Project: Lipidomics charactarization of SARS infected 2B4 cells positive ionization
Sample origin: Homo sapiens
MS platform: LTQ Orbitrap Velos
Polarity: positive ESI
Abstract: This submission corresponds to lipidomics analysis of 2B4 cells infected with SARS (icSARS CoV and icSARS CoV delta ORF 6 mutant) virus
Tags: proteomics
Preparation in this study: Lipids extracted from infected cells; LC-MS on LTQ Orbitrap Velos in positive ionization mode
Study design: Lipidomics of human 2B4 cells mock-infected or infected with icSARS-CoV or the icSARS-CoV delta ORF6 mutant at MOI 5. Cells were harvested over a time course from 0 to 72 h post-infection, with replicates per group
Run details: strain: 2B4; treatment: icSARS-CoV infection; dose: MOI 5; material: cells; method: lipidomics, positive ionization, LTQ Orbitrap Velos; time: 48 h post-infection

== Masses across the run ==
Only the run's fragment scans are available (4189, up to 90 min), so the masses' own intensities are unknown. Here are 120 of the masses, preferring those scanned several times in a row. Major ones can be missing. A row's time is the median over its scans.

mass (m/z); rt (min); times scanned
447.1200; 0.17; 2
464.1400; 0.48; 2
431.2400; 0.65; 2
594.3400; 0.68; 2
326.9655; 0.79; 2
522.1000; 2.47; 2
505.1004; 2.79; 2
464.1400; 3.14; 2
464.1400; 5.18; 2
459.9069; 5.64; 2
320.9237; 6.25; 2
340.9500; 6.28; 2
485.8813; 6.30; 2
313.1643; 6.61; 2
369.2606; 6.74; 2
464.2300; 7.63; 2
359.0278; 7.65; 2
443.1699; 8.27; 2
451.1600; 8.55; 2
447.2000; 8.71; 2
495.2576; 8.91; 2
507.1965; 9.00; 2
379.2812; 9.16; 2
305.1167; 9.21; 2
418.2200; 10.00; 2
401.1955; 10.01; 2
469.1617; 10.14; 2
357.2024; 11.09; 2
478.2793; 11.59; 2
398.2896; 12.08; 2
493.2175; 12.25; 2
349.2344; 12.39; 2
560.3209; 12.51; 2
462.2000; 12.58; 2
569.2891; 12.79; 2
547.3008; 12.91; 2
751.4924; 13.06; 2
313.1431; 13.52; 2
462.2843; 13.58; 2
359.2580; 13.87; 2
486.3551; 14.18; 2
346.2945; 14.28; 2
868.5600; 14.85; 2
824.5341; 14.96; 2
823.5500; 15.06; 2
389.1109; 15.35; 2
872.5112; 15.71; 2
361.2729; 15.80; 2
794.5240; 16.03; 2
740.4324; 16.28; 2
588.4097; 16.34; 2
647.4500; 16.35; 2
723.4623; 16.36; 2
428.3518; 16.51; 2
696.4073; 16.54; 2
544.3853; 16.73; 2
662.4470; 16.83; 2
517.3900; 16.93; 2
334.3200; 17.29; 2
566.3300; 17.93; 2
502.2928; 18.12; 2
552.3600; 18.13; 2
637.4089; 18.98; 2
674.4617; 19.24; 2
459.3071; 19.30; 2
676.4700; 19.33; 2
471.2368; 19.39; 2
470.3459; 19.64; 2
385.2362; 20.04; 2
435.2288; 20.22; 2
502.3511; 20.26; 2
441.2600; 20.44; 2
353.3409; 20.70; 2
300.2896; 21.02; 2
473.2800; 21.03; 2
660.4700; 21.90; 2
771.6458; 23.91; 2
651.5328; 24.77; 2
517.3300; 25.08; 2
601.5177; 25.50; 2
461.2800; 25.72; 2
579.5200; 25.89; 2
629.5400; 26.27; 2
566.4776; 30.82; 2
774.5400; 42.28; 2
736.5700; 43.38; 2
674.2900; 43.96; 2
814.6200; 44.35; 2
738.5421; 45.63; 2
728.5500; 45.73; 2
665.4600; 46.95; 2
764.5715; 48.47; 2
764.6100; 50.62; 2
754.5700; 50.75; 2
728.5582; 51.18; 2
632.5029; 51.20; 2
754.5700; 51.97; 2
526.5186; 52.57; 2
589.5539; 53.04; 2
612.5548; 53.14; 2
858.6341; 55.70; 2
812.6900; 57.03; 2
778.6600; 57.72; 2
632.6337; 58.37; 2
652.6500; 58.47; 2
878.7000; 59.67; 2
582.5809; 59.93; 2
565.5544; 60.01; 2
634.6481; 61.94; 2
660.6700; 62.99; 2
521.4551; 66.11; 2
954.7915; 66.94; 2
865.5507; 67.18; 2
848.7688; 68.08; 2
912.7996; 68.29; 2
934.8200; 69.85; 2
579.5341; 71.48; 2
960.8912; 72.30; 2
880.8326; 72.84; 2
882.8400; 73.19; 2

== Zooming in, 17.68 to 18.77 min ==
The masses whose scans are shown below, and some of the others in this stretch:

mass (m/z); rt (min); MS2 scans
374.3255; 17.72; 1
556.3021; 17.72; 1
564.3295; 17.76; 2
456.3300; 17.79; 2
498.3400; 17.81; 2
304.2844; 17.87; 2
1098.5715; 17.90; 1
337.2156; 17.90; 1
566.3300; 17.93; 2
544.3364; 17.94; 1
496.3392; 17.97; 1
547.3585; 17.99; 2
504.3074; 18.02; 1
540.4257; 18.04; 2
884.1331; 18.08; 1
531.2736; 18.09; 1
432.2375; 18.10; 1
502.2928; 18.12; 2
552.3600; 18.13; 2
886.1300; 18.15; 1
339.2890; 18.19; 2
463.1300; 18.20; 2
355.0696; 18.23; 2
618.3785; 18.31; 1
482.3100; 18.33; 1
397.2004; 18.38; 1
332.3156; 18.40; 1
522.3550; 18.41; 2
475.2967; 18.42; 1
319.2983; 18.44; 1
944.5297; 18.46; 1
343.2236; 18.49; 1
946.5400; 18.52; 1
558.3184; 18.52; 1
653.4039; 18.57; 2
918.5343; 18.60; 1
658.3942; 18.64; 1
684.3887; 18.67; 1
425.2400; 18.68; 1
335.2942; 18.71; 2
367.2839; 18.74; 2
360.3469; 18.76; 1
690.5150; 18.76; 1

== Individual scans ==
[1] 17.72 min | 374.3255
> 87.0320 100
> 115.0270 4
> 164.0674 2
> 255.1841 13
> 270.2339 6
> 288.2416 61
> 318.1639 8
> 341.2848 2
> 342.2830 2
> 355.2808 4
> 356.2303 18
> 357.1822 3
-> Tentative composition C21H44NO4+. A better scan would help confirm this. Estimated probability 0.76.

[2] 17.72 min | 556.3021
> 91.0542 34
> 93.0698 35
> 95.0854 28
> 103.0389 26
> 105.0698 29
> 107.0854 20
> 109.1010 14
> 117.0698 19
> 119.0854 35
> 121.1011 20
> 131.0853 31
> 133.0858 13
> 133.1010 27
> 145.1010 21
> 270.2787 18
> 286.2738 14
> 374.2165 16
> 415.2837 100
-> Tentative composition C28H47NO8P+.
Peak formulas, by exact mass: 91.0542 C7H7+; 93.0698 C7H9+; 95.0854 C7H11+; 103.0389 C4H7O3+; 105.0698 C8H9+; 107.0854 C8H11+; 109.1010 C8H13+; 117.0698 C9H9+; 119.0854 C9H11+; 121.1011 C9H13+; 131.0853 C10H11+; 133.1010 C10H13+; 145.1010 C11H13+; 270.2787 C17H36NO+; 286.2738 C17H36NO2+; 415.2837 C26H39O4+

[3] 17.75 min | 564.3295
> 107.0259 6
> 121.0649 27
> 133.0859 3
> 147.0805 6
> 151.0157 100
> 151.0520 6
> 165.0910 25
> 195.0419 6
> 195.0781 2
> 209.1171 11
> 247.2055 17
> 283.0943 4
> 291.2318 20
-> Ranked ion formulas (unconfirmed): C27H51NO9P+ 0.69. If right, neutral C27H50NO9P, [M+H]+. Assuming C27H51NO9P+: fragments: 291.2318 C19H31O2+, 247.2055 C17H27O+, 209.1171 C12H17O3+, 195.0419 C6H12O5P+, 165.0910 C10H13O2+, 151.0520 C5H12O3P+, 151.0157 C4H8O4P+, 147.0805 C10H11O+, 121.0649 C8H9O+. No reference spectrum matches.

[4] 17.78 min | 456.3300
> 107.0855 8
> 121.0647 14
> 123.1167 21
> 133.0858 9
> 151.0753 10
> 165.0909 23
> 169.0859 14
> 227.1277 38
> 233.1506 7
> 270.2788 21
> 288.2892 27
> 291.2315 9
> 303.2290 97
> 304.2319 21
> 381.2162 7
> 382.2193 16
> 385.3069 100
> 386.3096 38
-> Fragments with one fitting formula: 123.1167 C9H15+, 121.0647 C8H9O+, 107.0855 C8H11+. Formula: undetermined. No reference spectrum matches.

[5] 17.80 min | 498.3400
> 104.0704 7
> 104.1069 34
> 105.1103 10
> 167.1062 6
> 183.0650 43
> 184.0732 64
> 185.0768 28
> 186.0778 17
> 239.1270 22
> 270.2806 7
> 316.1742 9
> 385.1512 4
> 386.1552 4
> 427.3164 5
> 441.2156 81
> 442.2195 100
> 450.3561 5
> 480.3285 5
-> Fragments with one fitting formula: 104.1069 C5H14NO+, 104.0704 C4H10NO2+. Commonly read as 104.1069 (choline), though other structures fit. Formula: undetermined. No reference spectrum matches.

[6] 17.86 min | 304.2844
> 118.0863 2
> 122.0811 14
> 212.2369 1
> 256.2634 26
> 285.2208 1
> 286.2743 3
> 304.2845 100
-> [M+H]+ of C17H37NO3; a weak lead is N,N-bis(2-hydroxyethyl)tridecan-1-amine oxide, CCCCCCCCCCCCC[N+]([O-])(CCO)CCO or something close to it. Estimated probability 0.52.
Peak formulas, by exact mass: 118.0863 C5H12NO2+; 122.0811 C4H12NO3+; 256.2634 C16H34NO+; 286.2743 C17H36NO2+; 304.2845 C17H38NO3+ (precursor)
Structure candidates for C17H37NO3 [M+H]+, most likely first: 40% N,N-bis(2-hydroxyethyl)tridecan-1-amine oxide, CCCCCCCCCCCCC[N+]([O-])(CCO)CCO; 60% something else

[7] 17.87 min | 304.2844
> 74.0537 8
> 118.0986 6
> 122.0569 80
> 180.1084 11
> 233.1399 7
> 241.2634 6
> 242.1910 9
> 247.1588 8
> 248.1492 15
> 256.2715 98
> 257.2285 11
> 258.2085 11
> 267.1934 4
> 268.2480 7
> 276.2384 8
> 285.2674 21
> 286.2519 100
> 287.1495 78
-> Tentative composition C17H38NO3+. Some main peaks are unassigned, so the spectrum may be mixed.

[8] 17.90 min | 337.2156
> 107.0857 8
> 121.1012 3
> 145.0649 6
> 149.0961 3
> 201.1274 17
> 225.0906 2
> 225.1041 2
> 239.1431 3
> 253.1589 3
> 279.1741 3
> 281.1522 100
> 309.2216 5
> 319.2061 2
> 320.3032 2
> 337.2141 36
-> Tentative composition C23H29O2+. Another ion of the same compound would help confirm this. Estimated probability 0.59.
Peak formulas, by exact mass: 107.0857 C8H11+; 145.0649 C10H9O+; 201.1274 C14H17O+; 281.1522 C19H21O2+; 309.2216 C22H29O+; 337.2141 C23H29O2+ (precursor)

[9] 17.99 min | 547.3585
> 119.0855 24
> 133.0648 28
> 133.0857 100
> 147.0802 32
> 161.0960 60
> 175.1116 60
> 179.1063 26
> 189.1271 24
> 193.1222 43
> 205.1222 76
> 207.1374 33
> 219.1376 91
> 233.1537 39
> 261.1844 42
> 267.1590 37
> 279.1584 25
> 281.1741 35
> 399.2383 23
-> Fragments with one fitting formula: 119.0855 C9H11+. Ranked ion formulas (unconfirmed): C27H51N2O9+ 0.37. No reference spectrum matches.

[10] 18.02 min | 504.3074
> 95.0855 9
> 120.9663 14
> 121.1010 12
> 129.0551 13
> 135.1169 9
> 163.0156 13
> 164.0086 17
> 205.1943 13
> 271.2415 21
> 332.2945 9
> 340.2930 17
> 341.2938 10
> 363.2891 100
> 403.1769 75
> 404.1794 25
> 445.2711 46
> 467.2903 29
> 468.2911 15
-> Tentative composition C25H47NO7P+. A better scan would help confirm this. Estimated probability 0.72.
Peak formulas, by exact mass: 95.0855 C7H11+; 121.1010 C9H13+; 129.0551 C6H9O3+; 135.1169 C10H15+; 163.0156 C5H8O4P+; 205.1943 C15H25+; 271.2415 C20H31+; 332.2945 C22H38NO+; 363.2891 C23H39O3+; 445.2711 C23H42O6P+

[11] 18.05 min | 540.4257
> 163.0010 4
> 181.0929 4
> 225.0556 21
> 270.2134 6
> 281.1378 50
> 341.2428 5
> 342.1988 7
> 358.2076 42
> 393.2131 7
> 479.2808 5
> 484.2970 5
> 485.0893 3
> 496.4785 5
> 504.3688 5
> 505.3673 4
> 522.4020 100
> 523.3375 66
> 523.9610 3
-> Tentative composition C31H58NO6+. Some main peaks are unassigned, so the spectrum may be mixed.

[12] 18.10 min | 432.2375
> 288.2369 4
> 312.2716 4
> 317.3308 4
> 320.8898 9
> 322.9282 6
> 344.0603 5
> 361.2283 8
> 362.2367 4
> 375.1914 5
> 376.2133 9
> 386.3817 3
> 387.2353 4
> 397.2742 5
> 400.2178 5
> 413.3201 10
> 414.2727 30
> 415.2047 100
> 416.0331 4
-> Tentative composition C24H34NO6+. A better scan would help confirm this.

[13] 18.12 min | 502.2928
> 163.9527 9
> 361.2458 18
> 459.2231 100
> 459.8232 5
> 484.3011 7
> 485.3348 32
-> Tentative composition C23H46NNaO7P+. A better scan would help confirm this. Some main peaks are unassigned, so the spectrum may be mixed.

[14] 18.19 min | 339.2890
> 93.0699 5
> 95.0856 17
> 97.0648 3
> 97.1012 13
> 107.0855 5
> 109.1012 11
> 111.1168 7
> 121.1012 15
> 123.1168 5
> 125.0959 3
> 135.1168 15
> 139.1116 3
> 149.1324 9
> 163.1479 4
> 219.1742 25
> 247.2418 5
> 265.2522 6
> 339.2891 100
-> The ion is C21H39O3+. Estimated probability 1.00.
Peak formulas, by exact mass: 93.0699 C7H9+; 95.0856 C7H11+; 97.0648 C6H9O+; 97.1012 C7H13+; 107.0855 C8H11+; 109.1012 C8H13+; 111.1168 C8H15+; 121.1012 C9H13+; 123.1168 C9H15+; 125.0959 C8H13O+; 135.1168 C10H15+; 139.1116 C9H15O+; 149.1324 C11H17+; 163.1479 C12H19+; 247.2418 C18H31+; 265.2522 C18H33O+; 339.2891 C21H39O3+ (precursor)

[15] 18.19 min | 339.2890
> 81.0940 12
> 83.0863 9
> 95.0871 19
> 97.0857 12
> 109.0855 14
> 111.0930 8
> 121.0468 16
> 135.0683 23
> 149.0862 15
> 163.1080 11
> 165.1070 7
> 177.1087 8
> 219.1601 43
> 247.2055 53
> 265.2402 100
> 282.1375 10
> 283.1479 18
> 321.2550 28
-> The ion is C21H39O3+. A better scan would help confirm this. Some main peaks are unassigned, so the spectrum may be mixed.

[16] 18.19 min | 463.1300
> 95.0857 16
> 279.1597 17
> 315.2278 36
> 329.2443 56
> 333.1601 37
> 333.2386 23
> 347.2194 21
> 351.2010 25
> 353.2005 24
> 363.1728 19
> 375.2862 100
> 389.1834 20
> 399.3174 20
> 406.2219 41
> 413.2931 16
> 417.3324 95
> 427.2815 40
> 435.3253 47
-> Fragments with one fitting formula: 95.0857 C7H11+. Formula: undetermined. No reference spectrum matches.

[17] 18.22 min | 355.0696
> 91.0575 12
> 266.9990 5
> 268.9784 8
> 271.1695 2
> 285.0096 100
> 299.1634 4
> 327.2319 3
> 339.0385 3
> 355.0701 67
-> Reads as siloxane background ion. Estimated probability 0.95.

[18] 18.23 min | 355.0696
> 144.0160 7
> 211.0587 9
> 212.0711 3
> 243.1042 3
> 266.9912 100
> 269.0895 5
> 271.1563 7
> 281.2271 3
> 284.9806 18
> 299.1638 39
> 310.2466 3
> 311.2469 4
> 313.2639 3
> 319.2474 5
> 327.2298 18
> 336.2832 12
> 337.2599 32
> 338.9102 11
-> Reads as siloxane background ion. A better scan would help confirm this. Estimated probability 0.93.

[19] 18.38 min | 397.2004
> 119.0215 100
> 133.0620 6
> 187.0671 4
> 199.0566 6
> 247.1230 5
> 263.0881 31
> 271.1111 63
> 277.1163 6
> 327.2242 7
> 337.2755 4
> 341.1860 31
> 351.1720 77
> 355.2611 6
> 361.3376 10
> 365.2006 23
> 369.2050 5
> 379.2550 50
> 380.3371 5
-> The ion is C24H29O5+. A better scan would help confirm this. Some main peaks are unassigned, so the spectrum may be mixed.

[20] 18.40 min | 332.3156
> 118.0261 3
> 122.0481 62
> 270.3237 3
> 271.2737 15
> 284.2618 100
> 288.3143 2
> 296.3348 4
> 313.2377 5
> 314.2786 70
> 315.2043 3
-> Tentative composition C19H42NO3+. A better scan would help confirm this. Some main peaks are unassigned, so the spectrum may be mixed.

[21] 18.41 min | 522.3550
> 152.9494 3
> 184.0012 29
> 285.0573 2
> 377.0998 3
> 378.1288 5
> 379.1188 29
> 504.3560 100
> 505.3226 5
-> The ion is C26H53NO7P+. A better scan would help confirm this. Some main peaks are unassigned, so the spectrum may be mixed.

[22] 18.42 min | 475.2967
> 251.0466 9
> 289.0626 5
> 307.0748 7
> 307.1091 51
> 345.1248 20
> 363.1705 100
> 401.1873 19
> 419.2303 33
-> Tentative composition C28H44O4P+. This spectrum alone may not be enough to confirm it. Estimated probability 0.75.
Peak formulas, by exact mass: 251.0466 C12H12O4P+; 307.1091 C16H20O4P+; 363.1705 C20H28O4P+
Structure candidates for C28H43O4P [M+H]+, most likely first: 25% bis(2,4-ditert-butylphenyl) hydrogen phosphate, CC(C)(C)c1ccc(OP(=O)(O)Oc2ccc(C(C)(C)C)cc2C(C)(C)C)c(C(C)(C)C)c1; 4% bis(3,5-ditert-butyl-4-hydroxyphenyl)phosphinic acid, CC(C)(C)c1cc(P(=O)(O)c2cc(C(C)(C)C)c(O)c(C(C)(C)C)c2)cc(C(C)(C)C)c1O; 4% CC(C)(C)c1cc(-c2cc(C(C)(C)C)cc(C(C)(C)C)c2OP(O)O)c(O)c(C(C)(C)C)c1; 3% bis(3,5-ditert-butylphenyl) hydrogen phosphate, CC(C)(C)c1cc(OP(=O)(O)Oc2cc(C(C)(C)C)cc(C(C)(C)C)c2)cc(C(C)(C)C)c1; 3% CC(C)(C)c1cc(OPOc2cc(C(C)(C)C)c(O)c(C(C)(C)C)c2)cc(C(C)(C)C)c1O (in silico); 61% something else

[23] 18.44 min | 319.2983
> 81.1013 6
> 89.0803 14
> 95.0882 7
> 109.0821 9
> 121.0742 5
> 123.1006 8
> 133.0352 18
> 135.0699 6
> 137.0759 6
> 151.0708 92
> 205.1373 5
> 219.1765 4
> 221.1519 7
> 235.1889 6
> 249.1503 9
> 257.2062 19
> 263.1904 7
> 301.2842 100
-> Tentative composition C22H39O+. A better scan would help confirm this. Some main peaks are unassigned, so the spectrum may be mixed.

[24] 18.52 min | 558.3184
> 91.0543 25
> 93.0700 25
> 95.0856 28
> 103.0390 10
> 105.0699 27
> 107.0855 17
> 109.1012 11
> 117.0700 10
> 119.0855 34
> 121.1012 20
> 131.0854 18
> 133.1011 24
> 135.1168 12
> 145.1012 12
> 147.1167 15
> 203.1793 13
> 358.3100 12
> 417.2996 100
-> Tentative composition C28H49NO8P+.
Peak formulas, by exact mass: 91.0543 C7H7+; 93.0700 C7H9+; 95.0856 C7H11+; 103.0390 C4H7O3+; 105.0699 C8H9+; 107.0855 C8H11+; 109.1012 C8H13+; 117.0700 C9H9+; 119.0855 C9H11+; 121.1012 C9H13+; 131.0854 C10H11+; 133.1011 C10H13+; 135.1168 C10H15+; 145.1012 C11H13+; 147.1167 C11H15+; 203.1793 C15H23+; 358.3100 C24H40NO+; 417.2996 C26H41O4+

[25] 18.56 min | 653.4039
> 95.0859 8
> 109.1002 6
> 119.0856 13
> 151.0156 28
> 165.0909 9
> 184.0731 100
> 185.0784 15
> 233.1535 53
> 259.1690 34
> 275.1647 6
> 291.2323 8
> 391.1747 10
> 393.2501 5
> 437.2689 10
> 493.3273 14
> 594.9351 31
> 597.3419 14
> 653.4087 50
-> Losses from the precursor: C4H8 to 597.3419. Fragments with one fitting formula: 119.0856 C9H11+, 95.0859 C7H11+. Formula: undetermined. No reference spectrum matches.

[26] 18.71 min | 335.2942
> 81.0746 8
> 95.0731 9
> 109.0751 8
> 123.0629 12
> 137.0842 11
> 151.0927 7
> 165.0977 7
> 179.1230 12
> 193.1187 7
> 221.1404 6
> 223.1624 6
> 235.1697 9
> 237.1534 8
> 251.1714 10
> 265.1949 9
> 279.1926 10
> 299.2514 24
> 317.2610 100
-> The ion is C22H39O2+. A better scan would help confirm this. Some main peaks are unassigned, so the spectrum may be mixed.

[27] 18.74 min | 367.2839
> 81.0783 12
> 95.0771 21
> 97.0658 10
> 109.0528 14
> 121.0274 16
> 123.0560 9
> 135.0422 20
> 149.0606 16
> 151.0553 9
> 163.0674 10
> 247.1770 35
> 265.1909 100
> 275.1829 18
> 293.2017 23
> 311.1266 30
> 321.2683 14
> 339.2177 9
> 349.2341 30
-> Tentative composition C22H39O4+. A better scan would help confirm this. Some main peaks are unassigned, so the spectrum may be mixed.

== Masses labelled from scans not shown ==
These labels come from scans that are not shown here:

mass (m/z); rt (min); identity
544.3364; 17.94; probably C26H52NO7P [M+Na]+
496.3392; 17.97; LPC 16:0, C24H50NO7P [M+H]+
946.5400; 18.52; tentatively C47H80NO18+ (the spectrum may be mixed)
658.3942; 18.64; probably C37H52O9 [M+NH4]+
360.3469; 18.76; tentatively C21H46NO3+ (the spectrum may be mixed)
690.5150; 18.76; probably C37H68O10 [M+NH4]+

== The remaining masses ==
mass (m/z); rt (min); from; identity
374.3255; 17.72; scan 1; tentatively C21H44NO4+
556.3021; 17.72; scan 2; tentatively C28H47NO8P+
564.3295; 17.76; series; likely an ethoxylated polymer, one of a series 44.026 Da apart in neutral mass
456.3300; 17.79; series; likely an ethoxylated polymer, one of a series 44.026 Da apart in neutral mass
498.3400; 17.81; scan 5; unlabelled
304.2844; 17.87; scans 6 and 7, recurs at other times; tentatively N,N-bis(2-hydroxyethyl)tridecan-1-amine oxide or an isomer, C17H37NO3 [M+H]+, usually a lab contaminant (perhaps background, or a peak's tail)
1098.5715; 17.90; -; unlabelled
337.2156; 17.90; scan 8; tentatively C23H29O2+
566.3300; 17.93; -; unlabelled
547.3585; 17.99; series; likely an ethoxylated polymer, one of a series 44.026 Da apart in neutral mass
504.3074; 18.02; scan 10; tentatively C25H47NO7P+
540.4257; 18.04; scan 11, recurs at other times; tentatively C31H58NO6+ (the spectrum may be mixed) (perhaps background, or a peak's tail)
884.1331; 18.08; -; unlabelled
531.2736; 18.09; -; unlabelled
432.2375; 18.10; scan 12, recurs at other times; tentatively C24H34NO6+ (perhaps background, or a peak's tail)
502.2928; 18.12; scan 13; tentatively C23H46NNaO7P+ (the spectrum may be mixed)
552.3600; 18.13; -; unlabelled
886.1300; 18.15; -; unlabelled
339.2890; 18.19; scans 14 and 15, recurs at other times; C21H39O3+ (perhaps background, or a peak's tail)
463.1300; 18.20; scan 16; unlabelled
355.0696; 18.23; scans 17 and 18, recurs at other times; probably a siloxane background ion (perhaps background, or a peak's tail)
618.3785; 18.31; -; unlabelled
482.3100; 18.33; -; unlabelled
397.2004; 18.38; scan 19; probably C24H29O5+ (the spectrum may be mixed)
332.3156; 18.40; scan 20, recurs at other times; tentatively C19H42NO3+ (the spectrum may be mixed) (perhaps background, or a peak's tail)
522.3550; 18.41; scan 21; probably C26H53NO7P+ (the spectrum may be mixed)
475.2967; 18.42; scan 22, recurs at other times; tentatively C28H44O4P+ (perhaps background, or a peak's tail)
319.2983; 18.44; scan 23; tentatively C22H39O+ (the spectrum may be mixed)
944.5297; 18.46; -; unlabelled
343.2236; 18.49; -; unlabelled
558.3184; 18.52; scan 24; tentatively C28H49NO8P+
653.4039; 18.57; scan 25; unlabelled
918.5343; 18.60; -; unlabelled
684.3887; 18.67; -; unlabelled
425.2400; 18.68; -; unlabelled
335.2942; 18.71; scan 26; probably C22H39O2+ (the spectrum may be mixed)
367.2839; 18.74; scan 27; tentatively C22H39O4+ (the spectrum may be mixed)